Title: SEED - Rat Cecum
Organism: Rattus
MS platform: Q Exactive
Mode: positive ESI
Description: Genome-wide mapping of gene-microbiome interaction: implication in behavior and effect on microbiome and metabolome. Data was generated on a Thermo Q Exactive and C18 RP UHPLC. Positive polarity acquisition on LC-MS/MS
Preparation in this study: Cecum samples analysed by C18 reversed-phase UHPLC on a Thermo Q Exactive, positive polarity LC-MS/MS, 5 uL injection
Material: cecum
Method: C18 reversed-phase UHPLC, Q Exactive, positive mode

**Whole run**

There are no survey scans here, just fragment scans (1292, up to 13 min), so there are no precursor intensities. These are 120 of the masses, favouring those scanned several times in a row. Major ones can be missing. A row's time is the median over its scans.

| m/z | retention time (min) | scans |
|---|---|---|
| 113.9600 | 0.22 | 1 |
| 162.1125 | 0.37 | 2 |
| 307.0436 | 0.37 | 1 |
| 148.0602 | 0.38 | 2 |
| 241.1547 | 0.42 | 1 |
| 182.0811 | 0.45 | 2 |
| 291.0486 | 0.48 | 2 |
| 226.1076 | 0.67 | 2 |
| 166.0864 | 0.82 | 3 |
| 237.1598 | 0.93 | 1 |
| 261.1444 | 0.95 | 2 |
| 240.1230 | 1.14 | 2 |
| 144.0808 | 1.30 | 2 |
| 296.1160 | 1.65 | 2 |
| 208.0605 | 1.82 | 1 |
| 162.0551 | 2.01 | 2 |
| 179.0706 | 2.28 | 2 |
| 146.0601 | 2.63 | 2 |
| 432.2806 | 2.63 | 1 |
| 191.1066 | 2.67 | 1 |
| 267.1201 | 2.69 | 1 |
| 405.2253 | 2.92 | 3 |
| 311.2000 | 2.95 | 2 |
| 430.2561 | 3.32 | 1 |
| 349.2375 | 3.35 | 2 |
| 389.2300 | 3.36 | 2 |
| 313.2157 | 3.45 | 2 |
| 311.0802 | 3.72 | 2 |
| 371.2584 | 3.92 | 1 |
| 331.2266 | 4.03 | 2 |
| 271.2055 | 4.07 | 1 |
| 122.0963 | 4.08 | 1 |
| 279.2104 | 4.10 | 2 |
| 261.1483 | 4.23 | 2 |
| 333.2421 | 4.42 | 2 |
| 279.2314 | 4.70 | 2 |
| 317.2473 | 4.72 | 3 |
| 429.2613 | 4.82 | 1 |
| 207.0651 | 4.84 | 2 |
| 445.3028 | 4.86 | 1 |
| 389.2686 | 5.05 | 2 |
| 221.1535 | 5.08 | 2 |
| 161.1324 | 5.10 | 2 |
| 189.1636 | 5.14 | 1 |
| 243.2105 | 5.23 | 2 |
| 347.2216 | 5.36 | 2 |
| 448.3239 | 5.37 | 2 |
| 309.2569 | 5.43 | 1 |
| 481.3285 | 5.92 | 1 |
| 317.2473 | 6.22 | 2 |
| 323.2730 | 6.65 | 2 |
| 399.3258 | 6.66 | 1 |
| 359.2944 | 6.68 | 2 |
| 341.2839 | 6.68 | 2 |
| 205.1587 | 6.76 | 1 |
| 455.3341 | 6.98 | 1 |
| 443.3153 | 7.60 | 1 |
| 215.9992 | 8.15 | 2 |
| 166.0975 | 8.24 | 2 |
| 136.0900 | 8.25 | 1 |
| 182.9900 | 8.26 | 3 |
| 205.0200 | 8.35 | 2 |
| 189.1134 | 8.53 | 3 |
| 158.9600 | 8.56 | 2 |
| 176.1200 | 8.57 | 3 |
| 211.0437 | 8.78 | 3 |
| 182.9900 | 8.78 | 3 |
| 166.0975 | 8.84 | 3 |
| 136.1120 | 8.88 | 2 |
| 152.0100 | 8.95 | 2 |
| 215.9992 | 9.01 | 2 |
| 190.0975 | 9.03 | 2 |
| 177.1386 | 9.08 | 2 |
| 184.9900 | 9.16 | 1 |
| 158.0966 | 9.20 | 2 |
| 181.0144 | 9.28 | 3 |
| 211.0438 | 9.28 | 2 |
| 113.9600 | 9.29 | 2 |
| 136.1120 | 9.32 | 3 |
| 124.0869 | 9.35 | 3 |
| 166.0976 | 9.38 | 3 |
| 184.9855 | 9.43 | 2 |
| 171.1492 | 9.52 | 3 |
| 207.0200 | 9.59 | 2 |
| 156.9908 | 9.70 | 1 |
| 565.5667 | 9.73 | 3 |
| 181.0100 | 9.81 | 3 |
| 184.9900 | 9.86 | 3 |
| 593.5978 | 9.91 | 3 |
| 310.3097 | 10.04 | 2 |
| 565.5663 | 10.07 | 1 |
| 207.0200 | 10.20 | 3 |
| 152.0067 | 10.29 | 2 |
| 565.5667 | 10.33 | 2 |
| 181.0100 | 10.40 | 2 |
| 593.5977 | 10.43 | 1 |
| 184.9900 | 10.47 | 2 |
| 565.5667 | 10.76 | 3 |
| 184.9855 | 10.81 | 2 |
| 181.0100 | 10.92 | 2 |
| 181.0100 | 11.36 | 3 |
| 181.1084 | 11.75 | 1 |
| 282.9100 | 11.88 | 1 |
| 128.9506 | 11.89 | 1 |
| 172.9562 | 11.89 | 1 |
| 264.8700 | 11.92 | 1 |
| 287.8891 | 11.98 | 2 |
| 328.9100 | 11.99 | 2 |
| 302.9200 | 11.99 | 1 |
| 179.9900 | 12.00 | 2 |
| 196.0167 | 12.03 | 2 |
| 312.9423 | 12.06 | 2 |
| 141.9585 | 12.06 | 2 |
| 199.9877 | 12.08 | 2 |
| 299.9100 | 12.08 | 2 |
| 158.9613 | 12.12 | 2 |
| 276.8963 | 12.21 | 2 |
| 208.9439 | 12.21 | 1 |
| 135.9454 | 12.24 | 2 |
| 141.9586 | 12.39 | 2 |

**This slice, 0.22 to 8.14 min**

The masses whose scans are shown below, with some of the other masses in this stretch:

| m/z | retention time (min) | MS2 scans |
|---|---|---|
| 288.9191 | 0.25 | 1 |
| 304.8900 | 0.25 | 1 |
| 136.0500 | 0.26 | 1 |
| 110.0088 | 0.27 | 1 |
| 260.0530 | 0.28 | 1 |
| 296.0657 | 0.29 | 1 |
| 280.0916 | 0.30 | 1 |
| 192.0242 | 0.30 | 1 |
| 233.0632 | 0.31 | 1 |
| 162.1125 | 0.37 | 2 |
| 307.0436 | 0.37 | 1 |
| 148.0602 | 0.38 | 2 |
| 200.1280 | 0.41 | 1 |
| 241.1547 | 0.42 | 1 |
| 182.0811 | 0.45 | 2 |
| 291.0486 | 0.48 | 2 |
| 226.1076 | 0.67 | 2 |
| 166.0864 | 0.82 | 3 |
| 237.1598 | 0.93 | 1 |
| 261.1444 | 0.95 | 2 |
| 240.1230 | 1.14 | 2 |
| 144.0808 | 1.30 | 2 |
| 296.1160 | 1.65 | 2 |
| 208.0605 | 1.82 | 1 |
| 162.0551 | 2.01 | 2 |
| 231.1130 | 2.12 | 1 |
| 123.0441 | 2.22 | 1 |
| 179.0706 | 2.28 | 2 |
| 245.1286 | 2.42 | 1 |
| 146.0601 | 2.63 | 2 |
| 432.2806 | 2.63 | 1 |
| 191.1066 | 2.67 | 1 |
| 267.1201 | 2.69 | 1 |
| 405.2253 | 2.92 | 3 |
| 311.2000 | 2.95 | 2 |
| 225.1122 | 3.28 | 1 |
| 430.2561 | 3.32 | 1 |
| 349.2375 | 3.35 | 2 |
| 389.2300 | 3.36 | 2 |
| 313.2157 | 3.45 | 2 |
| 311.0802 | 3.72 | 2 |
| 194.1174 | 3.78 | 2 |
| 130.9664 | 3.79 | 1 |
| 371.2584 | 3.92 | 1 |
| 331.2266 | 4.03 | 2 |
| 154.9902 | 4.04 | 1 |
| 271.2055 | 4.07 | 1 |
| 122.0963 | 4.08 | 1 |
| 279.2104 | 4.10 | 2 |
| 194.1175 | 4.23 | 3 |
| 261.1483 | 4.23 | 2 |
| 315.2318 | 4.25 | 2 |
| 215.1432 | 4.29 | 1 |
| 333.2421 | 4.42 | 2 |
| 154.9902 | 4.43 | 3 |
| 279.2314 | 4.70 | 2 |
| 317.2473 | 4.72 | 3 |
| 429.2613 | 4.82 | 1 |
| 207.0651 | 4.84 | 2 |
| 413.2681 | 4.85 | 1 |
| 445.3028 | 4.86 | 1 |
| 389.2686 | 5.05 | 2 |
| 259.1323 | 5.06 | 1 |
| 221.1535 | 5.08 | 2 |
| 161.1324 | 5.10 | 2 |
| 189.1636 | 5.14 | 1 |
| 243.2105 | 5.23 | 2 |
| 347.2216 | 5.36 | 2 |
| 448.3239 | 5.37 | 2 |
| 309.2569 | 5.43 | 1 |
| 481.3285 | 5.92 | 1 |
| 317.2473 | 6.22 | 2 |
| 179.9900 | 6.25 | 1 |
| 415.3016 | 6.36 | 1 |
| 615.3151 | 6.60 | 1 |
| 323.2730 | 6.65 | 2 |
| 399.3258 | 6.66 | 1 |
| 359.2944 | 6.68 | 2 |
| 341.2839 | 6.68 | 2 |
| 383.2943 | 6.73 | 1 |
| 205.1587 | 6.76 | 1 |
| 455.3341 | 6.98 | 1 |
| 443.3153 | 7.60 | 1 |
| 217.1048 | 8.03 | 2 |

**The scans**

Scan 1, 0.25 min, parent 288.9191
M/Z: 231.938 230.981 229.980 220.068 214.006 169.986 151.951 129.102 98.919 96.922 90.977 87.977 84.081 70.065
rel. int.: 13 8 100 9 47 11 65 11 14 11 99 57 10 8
Reads as inorganic or metal-containing ion. Confidence 0.80.

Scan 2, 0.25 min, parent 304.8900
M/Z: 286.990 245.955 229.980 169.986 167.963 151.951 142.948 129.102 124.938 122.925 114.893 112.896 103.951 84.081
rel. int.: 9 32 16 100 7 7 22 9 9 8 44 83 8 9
Reads as inorganic or metal-containing ion. Confidence 0.80.

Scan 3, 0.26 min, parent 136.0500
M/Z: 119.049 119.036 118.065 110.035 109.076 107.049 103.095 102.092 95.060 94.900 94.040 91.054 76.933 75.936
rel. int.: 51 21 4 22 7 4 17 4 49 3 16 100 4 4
Ion formula probably C6H6N3O+. Another ion of the same compound would help confirm this.

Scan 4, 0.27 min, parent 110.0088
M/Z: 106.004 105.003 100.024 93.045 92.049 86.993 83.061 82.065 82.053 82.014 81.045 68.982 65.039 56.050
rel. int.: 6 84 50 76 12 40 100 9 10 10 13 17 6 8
Likely magnesium adduct ion: MgC3H4NO2+. Confidence 0.80.

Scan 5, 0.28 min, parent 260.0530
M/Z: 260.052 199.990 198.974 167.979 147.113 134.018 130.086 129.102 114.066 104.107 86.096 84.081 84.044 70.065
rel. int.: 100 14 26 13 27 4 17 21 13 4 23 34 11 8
Ion formula probably C11H11NNaO5+. Another ion of the same compound would help confirm this.

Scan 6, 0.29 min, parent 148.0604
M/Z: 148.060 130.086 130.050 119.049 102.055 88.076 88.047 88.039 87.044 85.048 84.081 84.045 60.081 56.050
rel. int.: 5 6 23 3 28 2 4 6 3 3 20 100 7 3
Level 2: glutamic acid | C5H9NO4 | [M+H]+ | NC(CCC(=O)O)C(=O)O.
Assigned peaks:
56.050 C3H6N+
84.045 C4H6NO+
102.055 C4H8NO2+
130.050 C5H8NO3+
148.060 C5H10NO4+ precursor

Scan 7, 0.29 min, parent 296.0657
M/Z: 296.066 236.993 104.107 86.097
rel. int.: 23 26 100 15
Likely Glycero-3-phosphocholine, C[N+](C)(C)CCOP(=O)([O-])OCC(O)CO (C8H20NO6P, [M+K]+). Confidence 0.87.
Ranked candidates for C8H20NO6P [M+K]+:
Glycero-3-phosphocholine, C[N+](C)(C)CCOP(=O)([O-])OCC(O)CO (0.87)
none of these (0.13)
Assigned peaks:
86.097 C5H12N+
104.107 C5H14NO+ choline
236.993 C5H11KO6P+ (*CCOP(=O)([O-])OCC(O)CO)
296.066 C8H20KNO6P+ precursor

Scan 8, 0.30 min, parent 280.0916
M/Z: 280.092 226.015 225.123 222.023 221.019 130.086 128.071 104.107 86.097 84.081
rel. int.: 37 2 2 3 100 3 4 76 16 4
Appears at about the same time as scan 7, and the two masses fit one molecule, C8H20NO6P, as [M+K]+ there and [M+Na]+ here. C8H20NO6P, seen as [M+Na]+; assigned to Glycero-3-phosphocholine, C[N+](C)(C)CCOP(=O)([O-])OCC(O)CO. Confidence 0.98.
Ranked candidates for C8H20NO6P [M+Na]+:
Glycero-3-phosphocholine, C[N+](C)(C)CCOP(=O)([O-])OCC(O)CO (0.98)
none of these (0.02)
Assigned peaks:
84.081 C5H10N+
86.097 C5H12N+
104.107 C5H14NO+ choline
221.019 C5H11NaO6P+ (*CCOP(=O)([O-])OCC(O)CO)
280.092 C8H20NNaO6P+ precursor

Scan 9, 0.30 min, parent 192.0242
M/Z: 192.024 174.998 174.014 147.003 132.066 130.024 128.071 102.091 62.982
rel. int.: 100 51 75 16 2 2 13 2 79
Appears at about the same time as scan 6, and together they fit one molecule, C5H9NO4, as [M+H]+ there and [M+2Na-H]+ here. From this scan alone: Neutral losses: NH3 to 174.998, H2O to 174.014, CH3NO to 147.003, C5H7NO3 to 62.982.

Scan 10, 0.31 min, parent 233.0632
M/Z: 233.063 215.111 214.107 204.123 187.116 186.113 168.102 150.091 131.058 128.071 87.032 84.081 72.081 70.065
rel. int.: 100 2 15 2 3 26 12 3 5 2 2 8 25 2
Small ions: 128.071 C6H10NO2+, 70.065 C4H8N+.

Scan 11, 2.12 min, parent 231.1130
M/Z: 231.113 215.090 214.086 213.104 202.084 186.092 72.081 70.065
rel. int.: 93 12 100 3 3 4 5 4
Likely formula C13H14N2O2 ([M+H]+, ion C13H15N2O2+). Confidence 0.97.
Assigned peaks:
72.081 C4H10N+
214.086 C13H12NO2+
231.113 C13H15N2O2+ precursor

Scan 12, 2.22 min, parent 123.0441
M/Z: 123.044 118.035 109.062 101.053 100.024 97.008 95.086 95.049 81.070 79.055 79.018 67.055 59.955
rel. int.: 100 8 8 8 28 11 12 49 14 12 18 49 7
Ion formula C7H7O2+; adduct and structure open. Confidence 1.00.
Assigned peaks:
67.055 C5H7+
79.018 C5H3O+
79.055 C6H7+
95.049 C6H7O+
123.044 C7H7O2+ precursor

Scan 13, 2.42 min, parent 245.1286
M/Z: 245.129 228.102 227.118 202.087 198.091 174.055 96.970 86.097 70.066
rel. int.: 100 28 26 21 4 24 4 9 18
Likely formula C14H16N2O2 ([M+H]+, ion C14H17N2O2+). Confidence 0.84.
Assigned peaks:
70.066 C4H8N+
86.097 C5H12N+
174.055 C10H8NO2+
198.091 C13H12NO+
202.087 C12H12NO2+
227.118 C14H15N2O+
228.102 C14H14NO2+
245.129 C14H17N2O2+ precursor

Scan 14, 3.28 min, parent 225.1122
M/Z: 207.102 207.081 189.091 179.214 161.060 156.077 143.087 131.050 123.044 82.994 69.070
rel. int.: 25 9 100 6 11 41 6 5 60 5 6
Likely formula C12H16O4 ([M+H]+, ion C12H17O4+). Confidence 0.99.
Ranked candidates for C12H16O4 [M+H]+:
Olivetolcarboxylic acid, CCCCCc1cc(O)cc(O)c1C(=O)O (0.11)
none of these (0.89)
Assigned peaks:
69.070 C5H9+
123.044 C7H7O2+
131.050 C9H7O+
161.060 C10H9O2+
189.091 C12H13O2+
207.102 C12H15O3+

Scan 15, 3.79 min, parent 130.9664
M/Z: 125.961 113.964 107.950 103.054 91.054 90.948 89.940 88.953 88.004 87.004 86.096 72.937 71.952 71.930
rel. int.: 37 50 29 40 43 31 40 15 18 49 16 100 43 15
Reads as inorganic or metal-containing ion. Confidence 0.80.

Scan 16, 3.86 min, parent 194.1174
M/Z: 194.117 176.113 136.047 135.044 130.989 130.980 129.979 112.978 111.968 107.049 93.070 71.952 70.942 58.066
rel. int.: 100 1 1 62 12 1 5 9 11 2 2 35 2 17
Likely formula C11H16NO2 ([M]+, ion C11H16NO2+). Confidence 0.81.
Ranked candidates for C11H16NO2 [M]+:
(4-carboxyphenyl)methyl-trimethylazanium, C[N+](C)(C)Cc1ccc(C(=O)O)cc1 (0.48)
(3-carboxyphenyl)methyl-trimethylazanium, C[N+](C)(C)Cc1cccc(C(=O)O)c1 (0.03)
none of these (0.49)
Assigned peaks:
58.066 C3H8N+
135.044 C8H7O2+
194.117 C11H16NO2+ precursor

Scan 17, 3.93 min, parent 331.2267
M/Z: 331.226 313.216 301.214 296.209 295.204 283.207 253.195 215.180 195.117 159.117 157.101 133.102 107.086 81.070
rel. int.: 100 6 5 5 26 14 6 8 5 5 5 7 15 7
Ion formula C21H31O3+; adduct and structure open. Confidence 0.98.
Assigned peaks:
81.070 C6H9+
107.086 C8H11+
133.102 C10H13+
157.101 C12H13+
159.117 C12H15+
215.180 C16H23+
253.195 C19H25+
313.216 C21H29O2+
331.226 C21H31O3+ precursor

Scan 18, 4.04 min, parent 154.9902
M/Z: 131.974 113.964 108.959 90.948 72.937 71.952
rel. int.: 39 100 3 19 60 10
Reads as inorganic or metal-containing ion. Confidence 0.80.

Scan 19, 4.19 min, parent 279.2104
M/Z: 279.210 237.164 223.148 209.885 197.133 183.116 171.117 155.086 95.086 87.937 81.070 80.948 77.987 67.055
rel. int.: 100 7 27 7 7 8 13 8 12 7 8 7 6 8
Ion formula probably C21H27+. Confidence 0.64.
Assigned peaks:
67.055 C5H7+
81.070 C6H9+
95.086 C7H11+
155.086 C12H11+
171.117 C13H15+
183.116 C14H15+
197.133 C15H17+
223.148 C17H19+
237.164 C18H21+
279.210 C21H27+ precursor

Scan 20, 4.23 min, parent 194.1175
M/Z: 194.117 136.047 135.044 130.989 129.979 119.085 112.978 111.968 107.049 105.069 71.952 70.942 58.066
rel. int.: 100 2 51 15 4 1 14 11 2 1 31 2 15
Likely formula C11H16NO2 ([M]+, ion C11H16NO2+).

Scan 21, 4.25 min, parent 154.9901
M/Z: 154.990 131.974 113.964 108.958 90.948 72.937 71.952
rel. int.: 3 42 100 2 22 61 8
Reads as inorganic or metal-containing ion. Confidence 0.80.

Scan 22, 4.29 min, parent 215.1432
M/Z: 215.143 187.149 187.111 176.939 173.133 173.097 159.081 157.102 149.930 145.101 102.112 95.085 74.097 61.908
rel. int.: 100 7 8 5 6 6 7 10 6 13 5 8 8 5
Ion formula C15H19O+; adduct and structure open. Confidence 0.99. Likely class: Prenol lipids.
Assigned peaks:
95.085 C7H11+
145.101 C11H13+
157.102 C12H13+
159.081 C11H11O+
173.097 C12H13O+
173.133 C13H17+
187.111 C13H15O+
187.149 C14H19+
215.143 C15H19O+ precursor

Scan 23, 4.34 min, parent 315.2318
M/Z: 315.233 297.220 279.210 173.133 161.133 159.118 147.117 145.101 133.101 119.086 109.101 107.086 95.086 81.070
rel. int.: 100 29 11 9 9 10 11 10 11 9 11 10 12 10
Ion formula C21H31O2+; adduct and structure open. Confidence 1.00.
Ranked candidates:
5beta-dihydrodeoxycorticosterone, CC12CCC(=O)CC1CCC1C2CCC2(C)C(C(=O)CO)CCC12 as [M+H-H2O]+ (0.29)
16-Dehydropregnenolone, CC(=O)C1=CCC2C3CC=C4CC(O)CCC4(C)C3CCC12C as [M+H]+ (0.11)
3alpha-Hydroxytibolone, C#CC1(O)CCC2C3C(C)CC4=C(CCC(O)C4)C3CCC21C as [M+H]+ (0.07)
oxymetholone, CC12CC(=CO)C(=O)CC1CCC1C2CCC2(C)C1CCC2(C)O as [M+H-H2O]+ (0.06)
CC1=C2C(C=O)CC2(C)C2CC3C(=O)CC(C)C2(CC1)C3(C)C as [M+H]+ (0.03)
none of these (0.44)
Assigned peaks:
81.070 C6H9+
95.086 C7H11+
107.086 C8H11+
109.101 C8H13+
119.086 C9H11+
133.101 C10H13+
145.101 C11H13+
147.117 C11H15+
159.118 C12H15+
161.133 C12H17+
173.133 C13H17+
279.210 C21H27+
315.233 C21H31O2+ precursor

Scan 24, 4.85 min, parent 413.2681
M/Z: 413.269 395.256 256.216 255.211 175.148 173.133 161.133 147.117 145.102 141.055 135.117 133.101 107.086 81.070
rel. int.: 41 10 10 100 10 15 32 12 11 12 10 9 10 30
Ion formula C26H37O4+; adduct and structure open. Confidence 0.97.
Assigned peaks:
81.070 C6H9+
107.086 C8H11+
133.101 C10H13+
135.117 C10H15+
141.055 C7H9O3+
145.102 C11H13+
147.117 C11H15+
161.133 C12H17+
173.133 C13H17+
175.148 C13H19+
255.211 C19H27+
413.269 C26H37O4+ precursor

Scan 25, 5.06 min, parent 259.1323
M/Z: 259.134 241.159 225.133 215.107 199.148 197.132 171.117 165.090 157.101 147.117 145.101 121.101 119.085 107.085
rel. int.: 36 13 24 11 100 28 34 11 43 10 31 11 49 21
Ion formula probably C16H19O3+. Confidence 0.90.
Assigned peaks:
107.085 C8H11+
119.085 C9H11+
121.101 C9H13+
145.101 C11H13+
147.117 C11H15+
157.101 C12H13+
165.090 C10H13O2+
171.117 C13H15+
197.132 C15H17+
215.107 C14H15O2+
259.134 C16H19O3+ precursor

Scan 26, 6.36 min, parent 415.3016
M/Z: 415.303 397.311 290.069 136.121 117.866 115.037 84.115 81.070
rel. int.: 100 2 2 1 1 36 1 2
Ion formula probably C21H44NaO6+. This scan alone may not settle the call. Confidence 0.86.
Assigned peaks:
81.070 C6H9+
115.037 C3H8NaO3+
415.303 C21H44NaO6+ precursor

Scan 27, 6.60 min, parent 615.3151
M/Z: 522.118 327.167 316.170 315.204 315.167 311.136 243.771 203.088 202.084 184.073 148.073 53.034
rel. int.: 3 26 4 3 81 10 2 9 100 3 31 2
Likely formula C33H44N4O6 ([M+Na]+, ion C33H44N4NaO6+). Confidence 0.97. Likely class: Tetrapyrroles and derivatives.
Ranked candidates for C33H44N4O6 [M+Na]+:
C=CC1=C(C)C(Cc2[nH]c(CC3=C(CCC(=O)O)C(C)C(=CC4NC(=O)C(C)C4CC)N3)c(CCC(=O)O)c2C)NC1=O (0.14)
none of these (0.86)
Assigned peaks:
148.073 C7H11NNaO+
202.084 C10H13NNaO2+
311.136 C16H20N2NaO3+

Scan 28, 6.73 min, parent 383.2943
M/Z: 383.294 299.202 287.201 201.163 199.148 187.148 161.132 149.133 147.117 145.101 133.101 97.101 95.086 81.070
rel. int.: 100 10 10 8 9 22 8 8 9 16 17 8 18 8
Ion formula C26H39O2+; adduct and structure open. Confidence 1.00.
Assigned peaks:
81.070 C6H9+
95.086 C7H11+
97.101 C7H13+
133.101 C10H13+
145.101 C11H13+
147.117 C11H15+
149.133 C11H17+
161.132 C12H17+
187.148 C14H19+
199.148 C15H19+
201.163 C15H21+
287.201 C19H27O2+
383.294 C26H39O2+ precursor

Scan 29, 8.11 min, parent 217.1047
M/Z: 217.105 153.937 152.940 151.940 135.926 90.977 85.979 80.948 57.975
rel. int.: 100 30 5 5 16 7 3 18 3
Reads as inorganic or metal-containing ion. Confidence 0.80.

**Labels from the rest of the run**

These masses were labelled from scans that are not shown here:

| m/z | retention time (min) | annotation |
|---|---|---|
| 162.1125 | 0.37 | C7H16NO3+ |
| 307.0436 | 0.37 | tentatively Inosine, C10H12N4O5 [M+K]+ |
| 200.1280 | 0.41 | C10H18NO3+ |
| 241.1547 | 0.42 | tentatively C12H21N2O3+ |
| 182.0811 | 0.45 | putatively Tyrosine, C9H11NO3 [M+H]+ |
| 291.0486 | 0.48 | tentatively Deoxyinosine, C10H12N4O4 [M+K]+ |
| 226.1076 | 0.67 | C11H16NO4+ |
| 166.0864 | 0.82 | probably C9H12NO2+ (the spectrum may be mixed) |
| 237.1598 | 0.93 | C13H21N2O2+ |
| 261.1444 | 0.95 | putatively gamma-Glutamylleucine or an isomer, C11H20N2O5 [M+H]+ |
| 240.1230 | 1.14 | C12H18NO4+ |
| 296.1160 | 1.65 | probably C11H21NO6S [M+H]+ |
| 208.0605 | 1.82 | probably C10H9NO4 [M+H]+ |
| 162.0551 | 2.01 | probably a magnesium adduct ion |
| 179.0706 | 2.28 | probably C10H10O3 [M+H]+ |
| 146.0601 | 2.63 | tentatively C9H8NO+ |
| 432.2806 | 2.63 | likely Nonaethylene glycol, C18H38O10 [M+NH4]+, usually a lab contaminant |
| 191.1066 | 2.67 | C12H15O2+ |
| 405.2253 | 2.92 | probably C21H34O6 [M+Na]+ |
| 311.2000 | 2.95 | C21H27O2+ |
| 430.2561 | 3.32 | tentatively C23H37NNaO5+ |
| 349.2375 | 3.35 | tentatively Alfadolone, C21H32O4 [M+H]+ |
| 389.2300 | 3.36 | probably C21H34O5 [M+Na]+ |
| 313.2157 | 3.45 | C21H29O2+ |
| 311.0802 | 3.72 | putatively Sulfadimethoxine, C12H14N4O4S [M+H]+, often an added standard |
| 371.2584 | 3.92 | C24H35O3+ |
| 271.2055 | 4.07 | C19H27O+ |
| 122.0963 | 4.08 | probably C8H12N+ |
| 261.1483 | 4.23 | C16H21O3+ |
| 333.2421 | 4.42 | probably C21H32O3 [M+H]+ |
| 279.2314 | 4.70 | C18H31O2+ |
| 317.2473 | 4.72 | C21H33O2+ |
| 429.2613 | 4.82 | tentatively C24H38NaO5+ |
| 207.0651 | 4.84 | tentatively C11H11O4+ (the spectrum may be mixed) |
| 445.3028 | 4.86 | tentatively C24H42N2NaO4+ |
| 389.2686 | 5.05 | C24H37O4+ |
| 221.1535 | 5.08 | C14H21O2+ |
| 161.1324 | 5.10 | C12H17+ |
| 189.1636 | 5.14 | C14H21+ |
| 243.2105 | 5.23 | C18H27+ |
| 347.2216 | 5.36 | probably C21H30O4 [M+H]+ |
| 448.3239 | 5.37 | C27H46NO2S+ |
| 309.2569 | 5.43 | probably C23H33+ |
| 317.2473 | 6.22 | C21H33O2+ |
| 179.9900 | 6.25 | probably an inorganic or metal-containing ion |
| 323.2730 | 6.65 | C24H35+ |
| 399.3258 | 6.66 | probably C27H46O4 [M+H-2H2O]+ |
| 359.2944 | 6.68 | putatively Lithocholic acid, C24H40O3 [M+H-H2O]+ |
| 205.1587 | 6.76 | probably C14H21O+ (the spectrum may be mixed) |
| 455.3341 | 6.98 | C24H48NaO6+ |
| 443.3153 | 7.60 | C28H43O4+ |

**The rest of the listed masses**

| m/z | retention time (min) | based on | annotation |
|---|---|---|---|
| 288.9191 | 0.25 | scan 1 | probably an inorganic or metal-containing ion |
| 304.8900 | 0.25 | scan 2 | probably an inorganic or metal-containing ion |
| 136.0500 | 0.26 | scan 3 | tentatively C6H6N3O+ |
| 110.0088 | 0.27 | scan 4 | probably a magnesium adduct ion |
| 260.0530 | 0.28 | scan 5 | tentatively C11H11NNaO5+ |
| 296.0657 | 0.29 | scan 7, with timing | probably [M+K]+ of the molecule that gives 280.0916 (Glycero-3-phosphocholine) |
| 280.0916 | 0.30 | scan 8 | Glycero-3-phosphocholine, C8H20NO6P [M+Na]+ |
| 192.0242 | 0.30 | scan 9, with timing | probably [M+2Na-H]+ of the molecule that gives 148.0602 (putatively glutamic acid) |
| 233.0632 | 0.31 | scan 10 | unknown |
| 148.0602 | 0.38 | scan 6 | putatively glutamic acid, C5H9NO4 [M+H]+ |
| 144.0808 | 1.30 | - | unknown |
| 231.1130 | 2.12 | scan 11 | probably C13H14N2O2 [M+H]+ |
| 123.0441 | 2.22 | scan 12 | C7H7O2+ |
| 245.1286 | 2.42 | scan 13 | probably C14H16N2O2 [M+H]+ |
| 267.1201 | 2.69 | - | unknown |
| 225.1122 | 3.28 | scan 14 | probably C12H16O4 [M+H]+ |
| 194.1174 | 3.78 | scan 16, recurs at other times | probably C11H16NO2 [M]+ (perhaps background, or a peak's tail) |
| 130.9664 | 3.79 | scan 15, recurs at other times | probably an inorganic or metal-containing ion (perhaps background, or a peak's tail) |
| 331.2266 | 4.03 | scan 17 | C21H31O3+ |
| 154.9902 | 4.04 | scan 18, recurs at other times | probably an inorganic or metal-containing ion (perhaps background, or a peak's tail) |
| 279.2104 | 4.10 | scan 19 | tentatively C21H27+ |
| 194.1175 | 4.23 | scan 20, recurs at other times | probably C11H16NO2 [M]+ (perhaps background, or a peak's tail) |
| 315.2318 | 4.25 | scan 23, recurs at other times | C21H31O2+ (perhaps background, or a peak's tail) |
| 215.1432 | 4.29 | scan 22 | C15H19O+ |
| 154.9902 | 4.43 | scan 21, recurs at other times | probably an inorganic or metal-containing ion (perhaps background, or a peak's tail) |
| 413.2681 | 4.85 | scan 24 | C26H37O4+ |
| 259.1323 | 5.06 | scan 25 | tentatively C16H19O3+ |
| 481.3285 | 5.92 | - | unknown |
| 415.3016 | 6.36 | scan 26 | tentatively C21H44NaO6+ |
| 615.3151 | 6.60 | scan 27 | probably C33H44N4O6 [M+Na]+ |
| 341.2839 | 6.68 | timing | probably [M+H-2H2O]+ of the molecule that gives 359.2944 (putatively Lithocholic acid) |
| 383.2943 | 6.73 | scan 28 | C26H39O2+ |
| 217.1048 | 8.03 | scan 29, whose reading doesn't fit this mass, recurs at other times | unknown (perhaps background, or a peak's tail) |

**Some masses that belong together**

- At 0.30 min, 2 masses probably come from one molecule, Glycero-3-phosphocholine (C8H20NO6P): 280.0916 [M+Na]+ and 296.0657 [M+K]+.
- At 0.38 min, 2 masses probably come from one molecule, putatively glutamic acid (C5H9NO4): 148.0602 [M+H]+ and 192.0242 [M+2Na-H]+.
- At 6.68 min, 2 masses probably come from one molecule, putatively Lithocholic acid (C24H40O3): 359.2944 [M+H-H2O]+ and 341.2839 [M+H-2H2O]+.